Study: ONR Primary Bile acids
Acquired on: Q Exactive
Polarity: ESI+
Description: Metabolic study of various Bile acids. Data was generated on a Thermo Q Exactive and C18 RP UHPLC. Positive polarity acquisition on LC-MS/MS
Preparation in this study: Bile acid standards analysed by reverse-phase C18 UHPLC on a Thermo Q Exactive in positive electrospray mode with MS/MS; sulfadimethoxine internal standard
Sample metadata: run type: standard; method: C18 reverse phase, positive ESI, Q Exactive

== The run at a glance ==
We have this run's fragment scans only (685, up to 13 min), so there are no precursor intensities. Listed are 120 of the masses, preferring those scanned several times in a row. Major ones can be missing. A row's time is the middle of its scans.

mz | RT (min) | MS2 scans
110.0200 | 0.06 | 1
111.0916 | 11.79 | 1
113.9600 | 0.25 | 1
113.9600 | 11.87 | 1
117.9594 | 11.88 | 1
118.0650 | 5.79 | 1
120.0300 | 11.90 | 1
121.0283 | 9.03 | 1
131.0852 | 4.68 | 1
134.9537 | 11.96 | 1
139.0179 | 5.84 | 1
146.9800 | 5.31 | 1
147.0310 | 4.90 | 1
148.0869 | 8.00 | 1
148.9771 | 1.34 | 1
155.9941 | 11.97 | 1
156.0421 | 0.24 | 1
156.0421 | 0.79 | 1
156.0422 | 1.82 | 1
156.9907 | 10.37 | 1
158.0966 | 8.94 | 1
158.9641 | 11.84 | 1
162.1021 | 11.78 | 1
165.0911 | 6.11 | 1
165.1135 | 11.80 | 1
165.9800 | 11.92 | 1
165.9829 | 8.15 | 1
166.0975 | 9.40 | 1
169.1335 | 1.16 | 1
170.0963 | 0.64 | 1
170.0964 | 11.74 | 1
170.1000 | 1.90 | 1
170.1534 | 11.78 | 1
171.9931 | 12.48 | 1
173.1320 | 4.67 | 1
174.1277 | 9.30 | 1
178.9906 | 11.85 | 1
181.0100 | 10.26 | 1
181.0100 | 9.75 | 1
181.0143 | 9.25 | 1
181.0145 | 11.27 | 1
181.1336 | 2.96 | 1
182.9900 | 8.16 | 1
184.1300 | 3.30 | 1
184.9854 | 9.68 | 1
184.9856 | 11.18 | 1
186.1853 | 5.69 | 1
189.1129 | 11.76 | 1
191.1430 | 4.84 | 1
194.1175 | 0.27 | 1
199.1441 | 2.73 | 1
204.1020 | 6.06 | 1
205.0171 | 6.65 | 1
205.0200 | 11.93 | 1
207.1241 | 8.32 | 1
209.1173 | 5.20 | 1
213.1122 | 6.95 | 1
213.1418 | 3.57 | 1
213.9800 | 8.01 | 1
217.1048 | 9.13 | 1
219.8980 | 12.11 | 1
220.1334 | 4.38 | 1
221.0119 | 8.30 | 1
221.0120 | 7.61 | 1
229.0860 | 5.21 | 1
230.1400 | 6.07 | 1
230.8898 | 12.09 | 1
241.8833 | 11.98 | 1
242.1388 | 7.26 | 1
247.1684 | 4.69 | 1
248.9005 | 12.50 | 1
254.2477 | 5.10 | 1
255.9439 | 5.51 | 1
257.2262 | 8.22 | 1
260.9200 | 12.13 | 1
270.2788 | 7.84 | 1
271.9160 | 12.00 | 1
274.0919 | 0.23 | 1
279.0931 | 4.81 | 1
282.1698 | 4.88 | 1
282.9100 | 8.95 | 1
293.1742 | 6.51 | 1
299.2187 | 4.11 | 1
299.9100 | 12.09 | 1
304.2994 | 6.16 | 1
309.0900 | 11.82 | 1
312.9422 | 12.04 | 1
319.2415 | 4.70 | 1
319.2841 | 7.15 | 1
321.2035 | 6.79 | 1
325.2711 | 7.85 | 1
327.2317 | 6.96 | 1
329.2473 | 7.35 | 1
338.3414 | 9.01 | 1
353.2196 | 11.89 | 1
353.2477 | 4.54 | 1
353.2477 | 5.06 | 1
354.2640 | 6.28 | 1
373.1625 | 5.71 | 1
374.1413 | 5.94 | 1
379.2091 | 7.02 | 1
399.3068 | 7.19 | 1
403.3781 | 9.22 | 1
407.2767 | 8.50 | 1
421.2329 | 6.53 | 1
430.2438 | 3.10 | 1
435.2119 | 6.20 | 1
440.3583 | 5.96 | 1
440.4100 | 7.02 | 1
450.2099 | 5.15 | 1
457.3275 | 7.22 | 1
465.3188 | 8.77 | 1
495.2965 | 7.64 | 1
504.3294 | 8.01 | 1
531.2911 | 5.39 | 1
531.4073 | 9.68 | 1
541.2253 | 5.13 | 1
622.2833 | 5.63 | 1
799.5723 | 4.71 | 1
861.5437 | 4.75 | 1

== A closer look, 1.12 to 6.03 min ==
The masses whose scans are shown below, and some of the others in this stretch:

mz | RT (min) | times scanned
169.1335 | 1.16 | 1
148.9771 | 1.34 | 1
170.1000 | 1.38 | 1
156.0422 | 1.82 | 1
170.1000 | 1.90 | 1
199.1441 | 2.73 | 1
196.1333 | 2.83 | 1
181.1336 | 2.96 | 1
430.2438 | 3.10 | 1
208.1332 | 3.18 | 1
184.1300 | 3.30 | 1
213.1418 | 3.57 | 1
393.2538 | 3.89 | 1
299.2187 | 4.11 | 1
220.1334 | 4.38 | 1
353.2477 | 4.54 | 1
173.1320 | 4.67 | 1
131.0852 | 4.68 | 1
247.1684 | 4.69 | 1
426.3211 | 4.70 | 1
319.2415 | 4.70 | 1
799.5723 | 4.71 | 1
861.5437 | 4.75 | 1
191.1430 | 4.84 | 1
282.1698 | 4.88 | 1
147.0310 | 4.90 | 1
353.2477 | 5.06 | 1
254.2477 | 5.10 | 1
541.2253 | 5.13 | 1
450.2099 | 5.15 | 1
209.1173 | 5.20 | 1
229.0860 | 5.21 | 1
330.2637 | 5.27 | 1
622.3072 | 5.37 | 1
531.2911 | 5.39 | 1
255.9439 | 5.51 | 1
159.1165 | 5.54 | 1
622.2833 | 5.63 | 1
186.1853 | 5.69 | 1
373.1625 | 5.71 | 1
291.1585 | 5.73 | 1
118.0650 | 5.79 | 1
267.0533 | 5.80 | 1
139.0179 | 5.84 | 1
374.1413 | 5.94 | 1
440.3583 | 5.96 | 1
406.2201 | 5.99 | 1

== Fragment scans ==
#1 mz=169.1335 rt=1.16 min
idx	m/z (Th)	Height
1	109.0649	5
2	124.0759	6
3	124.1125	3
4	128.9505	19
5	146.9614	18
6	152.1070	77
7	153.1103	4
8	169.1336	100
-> Composition C9H17N2O+; not identified further. Estimated probability 0.98.
Assigned peaks:
  109.0649 C7H9O+ (loss of C2H8N2)
  124.0759 C7H10NO+ (loss of C2H7N)
  152.1070 C9H14NO+ (loss of NH3)
  169.1336 precursor

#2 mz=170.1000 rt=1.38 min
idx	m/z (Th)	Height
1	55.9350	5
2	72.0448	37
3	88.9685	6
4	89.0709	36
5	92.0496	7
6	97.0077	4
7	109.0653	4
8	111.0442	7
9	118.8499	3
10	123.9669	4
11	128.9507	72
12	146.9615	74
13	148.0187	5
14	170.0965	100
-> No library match. Formula: undetermined. Small ions: 89.0709 C3H9N2O+.

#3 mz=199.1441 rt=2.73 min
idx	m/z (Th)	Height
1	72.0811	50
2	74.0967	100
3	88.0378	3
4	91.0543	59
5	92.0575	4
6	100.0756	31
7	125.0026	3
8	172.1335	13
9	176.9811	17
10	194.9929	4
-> Composition C10H19N2O2+; not identified further. Estimated probability 0.92.
Assigned peaks:
  72.0811 C4H10N+
  74.0967 C4H12N+
  91.0543 C7H7+
  100.0756 C5H10NO+ (loss of C5H9NO)
  172.1335 C9H18NO2+ (loss of HCN)

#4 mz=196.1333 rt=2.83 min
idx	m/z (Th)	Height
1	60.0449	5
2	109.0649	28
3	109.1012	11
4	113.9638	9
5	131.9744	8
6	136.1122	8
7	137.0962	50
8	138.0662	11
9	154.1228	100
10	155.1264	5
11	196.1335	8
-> Composition C11H18NO2+; not identified further. Estimated probability 1.00.
Assigned peaks:
  60.0449 C2H6NO+
  109.0649 C7H9O+ (loss of C4H9NO)
  109.1012 C8H13+ (loss of C3H5NO2)
  136.1122 C9H14N+ (loss of C2H4O2)
  137.0962 C9H13O+ (loss of C2H5NO)
  154.1228 C9H16NO+ (loss of C2H2O)
  196.1335 precursor

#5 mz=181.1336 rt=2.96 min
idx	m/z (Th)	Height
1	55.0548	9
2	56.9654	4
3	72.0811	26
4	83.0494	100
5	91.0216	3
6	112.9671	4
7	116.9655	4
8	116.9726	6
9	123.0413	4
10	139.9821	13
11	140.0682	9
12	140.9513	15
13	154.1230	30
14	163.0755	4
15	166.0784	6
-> Ion formula probably C10H17N2O+. The call may need more than this one scan. Estimated probability 0.71.
Assigned peaks:
  55.0548 C4H7+
  72.0811 C4H10N+
  83.0494 C5H7O+ (loss of C5H10N2)
  154.1230 C9H16NO+ (loss of HCN)

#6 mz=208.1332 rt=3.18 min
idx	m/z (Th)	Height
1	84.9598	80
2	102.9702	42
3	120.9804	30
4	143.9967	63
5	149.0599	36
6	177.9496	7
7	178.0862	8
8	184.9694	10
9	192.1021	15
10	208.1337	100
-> Ion formula probably C12H18NO2+. Much of the strong signal is not assigned to this ion.

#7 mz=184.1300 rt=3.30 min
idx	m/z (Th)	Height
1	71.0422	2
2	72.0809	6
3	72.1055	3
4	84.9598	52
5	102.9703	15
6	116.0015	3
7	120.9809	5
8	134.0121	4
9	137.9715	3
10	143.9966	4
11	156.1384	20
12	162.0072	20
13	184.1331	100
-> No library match. Formula: undetermined. Small ions: 72.0809 C4H10N+.

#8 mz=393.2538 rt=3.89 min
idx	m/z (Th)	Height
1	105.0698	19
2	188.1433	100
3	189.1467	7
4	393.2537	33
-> Likely formula C25H32N2O2 ([M+H]+, ion C25H33N2O2+). Estimated probability 0.95.
Possible structures for C25H32N2O2 [M+H]+ (probability):
  0.08 O=C(C1CCCC1O)N(c1ccccc1)C1CCN(CCc2ccccc2)CC1 (in silico)
  0.06 O=C(C1CCCC1)N(c1ccc(O)cc1)C1CCN(CCc2ccccc2)CC1 (in silico)
  0.05 O=C(C1CCC(O)C1)N(c1ccccc1)C1CCN(CCc2ccccc2)CC1 (in silico)
  0.03 O=C(C1CCCC1)N(c1ccccc1O)C1CCN(CCc2ccccc2)CC1 (in silico)
  0.78 something else
Assigned peaks:
  105.0698 C8H9+
  188.1433 C13H18N+
  393.2537 precursor

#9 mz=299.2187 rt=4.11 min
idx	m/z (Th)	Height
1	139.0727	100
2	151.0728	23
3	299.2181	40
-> Likely formula C13H26N6O2 ([M+H]+, ion C13H27N6O2+). Estimated probability 0.98. Class: Triazines.
Possible structures for C13H26N6O2 [M+H]+ (probability):
  0.42 2-N,4-N-bis(butoxymethyl)-1,3,5-triazine-2,4,6-triamine, CCCCOCNc1nc(N)nc(NCOCCCC)n1
  0.22 2-N,2-N-bis(butoxymethyl)-1,3,5-triazine-2,4,6-triamine, CCCCOCN(COCCCC)c1nc(N)nc(N)n1
  0.36 something else

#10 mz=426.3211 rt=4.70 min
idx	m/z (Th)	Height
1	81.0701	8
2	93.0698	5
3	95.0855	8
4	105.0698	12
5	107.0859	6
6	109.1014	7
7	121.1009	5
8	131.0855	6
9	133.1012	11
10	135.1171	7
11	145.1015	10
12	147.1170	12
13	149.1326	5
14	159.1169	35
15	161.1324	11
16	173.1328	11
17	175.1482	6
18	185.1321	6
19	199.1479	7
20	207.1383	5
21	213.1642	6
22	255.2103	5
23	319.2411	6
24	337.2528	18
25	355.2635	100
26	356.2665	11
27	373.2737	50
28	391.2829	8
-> [M+NH4]+ of C24H40O5, probably Muricholic acid, CC(CCC(=O)O)C1CCC2C3C(O)C(O)C4CC(O)CCC4(C)C3CCC12C. Estimated probability 0.73. Class: Steroids and steroid derivatives.
Possible structures for C24H40O5 [M+NH4]+ (probability):
  0.73 Muricholic acid, CC(CCC(=O)O)C1CCC2C3C(O)C(O)C4CC(O)CCC4(C)C3CCC12C
  0.05 CC(CCC(=O)O)C1CCC2C3C(O)CC4CC(O)CCC4(C)C3C(O)CC12C
  0.22 something else
Assigned peaks:
  81.0701 C6H9+
  93.0698 C7H9+
  95.0855 C7H11+
  105.0698 C8H9+
  107.0859 C8H11+
  109.1014 C8H13+
  121.1009 C9H13+
  131.0855 C10H11+
  133.1012 C10H13+
  135.1171 C10H15+
  145.1015 C11H13+
  147.1170 C11H15+
  149.1326 C11H17+
  159.1169 C12H15+
  161.1324 C12H17+
  173.1328 C13H17+
  175.1482 C13H19+
  185.1321 C14H17+
  199.1479 C15H19+
  207.1383 C13H19O2+
  213.1642 C16H21+
  337.2528 C24H33O+
  355.2635 C24H35O2+
  373.2737 C24H37O3+ (loss of 2 H2O + NH3)
  391.2829 C24H39O4+ (loss of H2O + NH3)

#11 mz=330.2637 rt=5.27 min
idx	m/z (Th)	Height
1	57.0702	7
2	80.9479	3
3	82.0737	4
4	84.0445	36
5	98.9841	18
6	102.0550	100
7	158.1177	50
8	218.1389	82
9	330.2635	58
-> Likely formula C18H35NO4 ([M+H]+, ion C18H36NO4+). Estimated probability 0.84.
Assigned peaks:
  57.0702 C4H9+
  84.0445 C4H6NO+
  102.0550 C4H8NO2+
  158.1177 C8H16NO2+
  218.1389 C10H20NO4+
  330.2635 precursor

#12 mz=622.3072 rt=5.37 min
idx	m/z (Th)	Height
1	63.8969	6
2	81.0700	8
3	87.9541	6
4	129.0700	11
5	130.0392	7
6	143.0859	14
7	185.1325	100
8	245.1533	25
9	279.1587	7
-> Ion formula probably C28H48NO14+. Estimated probability 0.76.
Possible structures for C28H44O14 [M+NH4]+ (probability):
  0.07 C=C(C(=O)OC)C1CCC2(C)C(OC3OC(CO)C(O)C(O)C3O)CCC(=C)C2C1OC1OC(CO)C(O)C(O)C1O (in silico)
  0.03 C=C(C(=O)OC)C1CCC2(C)C(OC3OC(CO)C(OC4OC(CO)C(O)C(O)C4O)C(O)C3O)CCC(=C)C2C1O (in silico)
  0.90 something else
Assigned peaks:
  81.0700 C6H9+
  129.0700 C10H9+
  143.0859 C11H11+
  185.1325 C14H17+
  245.1533 C16H21O2+
  279.1587 C16H23O4+

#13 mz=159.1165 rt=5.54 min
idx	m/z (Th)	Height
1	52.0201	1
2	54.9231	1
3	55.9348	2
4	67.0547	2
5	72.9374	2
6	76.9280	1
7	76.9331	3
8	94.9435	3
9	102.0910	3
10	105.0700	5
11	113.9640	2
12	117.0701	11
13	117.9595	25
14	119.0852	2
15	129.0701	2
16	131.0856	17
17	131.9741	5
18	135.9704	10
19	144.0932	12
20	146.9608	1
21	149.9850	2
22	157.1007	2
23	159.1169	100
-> Ion formula probably C12H15+. Possibly formed in the source.

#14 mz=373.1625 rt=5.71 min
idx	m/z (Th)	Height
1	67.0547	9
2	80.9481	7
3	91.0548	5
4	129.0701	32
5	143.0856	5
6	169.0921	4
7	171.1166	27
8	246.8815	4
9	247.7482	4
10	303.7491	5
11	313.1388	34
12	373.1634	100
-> Likely formula C19H26O6 ([M+Na]+, ion C19H26NaO6+). Estimated probability 0.95.
Assigned peaks:
  67.0547 C5H7+
  91.0548 C7H7+
  129.0701 C10H9+
  143.0856 C11H11+
  171.1166 C13H15+
  373.1634 precursor

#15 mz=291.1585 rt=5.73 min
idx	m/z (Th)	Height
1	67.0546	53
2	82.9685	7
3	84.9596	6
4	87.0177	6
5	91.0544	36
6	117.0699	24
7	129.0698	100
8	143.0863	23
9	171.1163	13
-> Likely formula C17H22O4 ([M+H]+, ion C17H23O4+). Estimated probability 0.73.
Possible structures for C17H22O4 [M+H]+ (probability):
  0.10 [(Z)-5-acetyloxy-7-phenylhept-2-enyl] acetate, CC(=O)OCC=CCC(CCc1ccccc1)OC(C)=O
  0.90 something else
Assigned peaks:
  67.0546 C5H7+
  91.0544 C7H7+
  117.0699 C9H9+
  129.0698 C10H9+
  143.0863 C11H11+
  171.1163 C13H15+

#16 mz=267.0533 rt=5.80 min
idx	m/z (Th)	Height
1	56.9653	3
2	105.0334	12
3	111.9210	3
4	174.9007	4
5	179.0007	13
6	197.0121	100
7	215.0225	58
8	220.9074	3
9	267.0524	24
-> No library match. Tentative formulas, best first: C9H15O7S+, score 0.81. Top candidate: [M+H]+ of C9H14O7S. If C9H15O7S+: assigned product ions: 215.0225 C5H11O7S+, 197.0121 C5H9O6S+, 179.0007 C5H7O5S+, 105.0334 C7H5O+.

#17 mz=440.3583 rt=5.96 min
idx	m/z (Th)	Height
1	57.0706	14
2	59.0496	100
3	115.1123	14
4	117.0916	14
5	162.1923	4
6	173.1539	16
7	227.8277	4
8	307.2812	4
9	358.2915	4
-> Likely formula C22H46O7 ([M+NH4]+, ion C22H50NO7+). Estimated probability 0.99. Class: Organooxygen compounds.
Possible structures for C22H46O7 [M+NH4]+ (probability):
  0.44 CCCCOCC(C)OCC(C)OCC(C)OCC(C)OCC(C)OCC(C)O
  0.14 CCCCOC(C)COC(C)COC(C)COC(C)COC(C)COC(C)CO
  0.05 CC(C)COC(C)COC(C)COC(C)COC(C)COC(C)COC(C)CO
  0.37 something else
Assigned peaks:
  57.0706 C4H9+
  59.0496 C3H7O+
  115.1123 C7H15O+
  117.0916 C6H13O2+
  173.1539 C10H21O2+

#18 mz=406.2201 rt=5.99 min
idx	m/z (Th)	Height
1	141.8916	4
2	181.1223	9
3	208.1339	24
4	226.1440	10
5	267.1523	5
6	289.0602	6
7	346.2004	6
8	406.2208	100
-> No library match. Tentative formulas, best first: C20H33NNaO6+, score 0.08. Precursor loses C2H4O2 to 346.2004.

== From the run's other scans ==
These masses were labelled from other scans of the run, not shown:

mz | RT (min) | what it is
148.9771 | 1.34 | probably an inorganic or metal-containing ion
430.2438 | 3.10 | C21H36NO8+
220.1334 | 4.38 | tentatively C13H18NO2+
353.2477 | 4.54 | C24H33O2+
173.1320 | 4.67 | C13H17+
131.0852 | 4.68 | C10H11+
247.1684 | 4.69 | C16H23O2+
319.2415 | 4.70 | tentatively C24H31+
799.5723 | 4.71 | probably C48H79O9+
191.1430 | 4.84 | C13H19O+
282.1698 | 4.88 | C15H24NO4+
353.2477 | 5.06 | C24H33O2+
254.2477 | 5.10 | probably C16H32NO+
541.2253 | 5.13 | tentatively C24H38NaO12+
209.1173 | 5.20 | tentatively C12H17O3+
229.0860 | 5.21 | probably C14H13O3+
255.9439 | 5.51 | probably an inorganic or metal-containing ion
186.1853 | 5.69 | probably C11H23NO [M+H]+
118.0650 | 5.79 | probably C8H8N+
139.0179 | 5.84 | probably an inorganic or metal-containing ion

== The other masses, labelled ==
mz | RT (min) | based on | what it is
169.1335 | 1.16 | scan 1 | C9H17N2O+
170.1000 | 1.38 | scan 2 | unknown
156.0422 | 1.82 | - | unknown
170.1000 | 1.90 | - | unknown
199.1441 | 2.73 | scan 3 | C10H19N2O2+
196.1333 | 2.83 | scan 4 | C11H18NO2+
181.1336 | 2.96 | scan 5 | tentatively C10H17N2O+
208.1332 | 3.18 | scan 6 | tentatively C12H18NO2+ (the spectrum may be mixed)
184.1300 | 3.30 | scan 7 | unknown
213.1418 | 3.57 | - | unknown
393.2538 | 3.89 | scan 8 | probably C25H32N2O2 [M+H]+
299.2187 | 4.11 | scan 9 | probably C13H26N6O2 [M+H]+
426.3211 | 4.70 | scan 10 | likely Muricholic acid, C24H40O5 [M+NH4]+
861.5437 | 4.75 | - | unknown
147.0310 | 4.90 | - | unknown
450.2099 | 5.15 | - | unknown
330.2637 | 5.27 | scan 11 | probably C18H35NO4 [M+H]+
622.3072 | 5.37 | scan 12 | tentatively C28H48NO14+
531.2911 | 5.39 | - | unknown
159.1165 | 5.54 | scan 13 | tentatively C12H15+
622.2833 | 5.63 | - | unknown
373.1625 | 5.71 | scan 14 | probably C19H26O6 [M+Na]+
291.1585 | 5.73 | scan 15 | probably C17H22O4 [M+H]+
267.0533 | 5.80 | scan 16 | unknown
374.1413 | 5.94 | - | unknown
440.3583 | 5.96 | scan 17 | probably C22H46O7 [M+NH4]+
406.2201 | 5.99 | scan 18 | unknown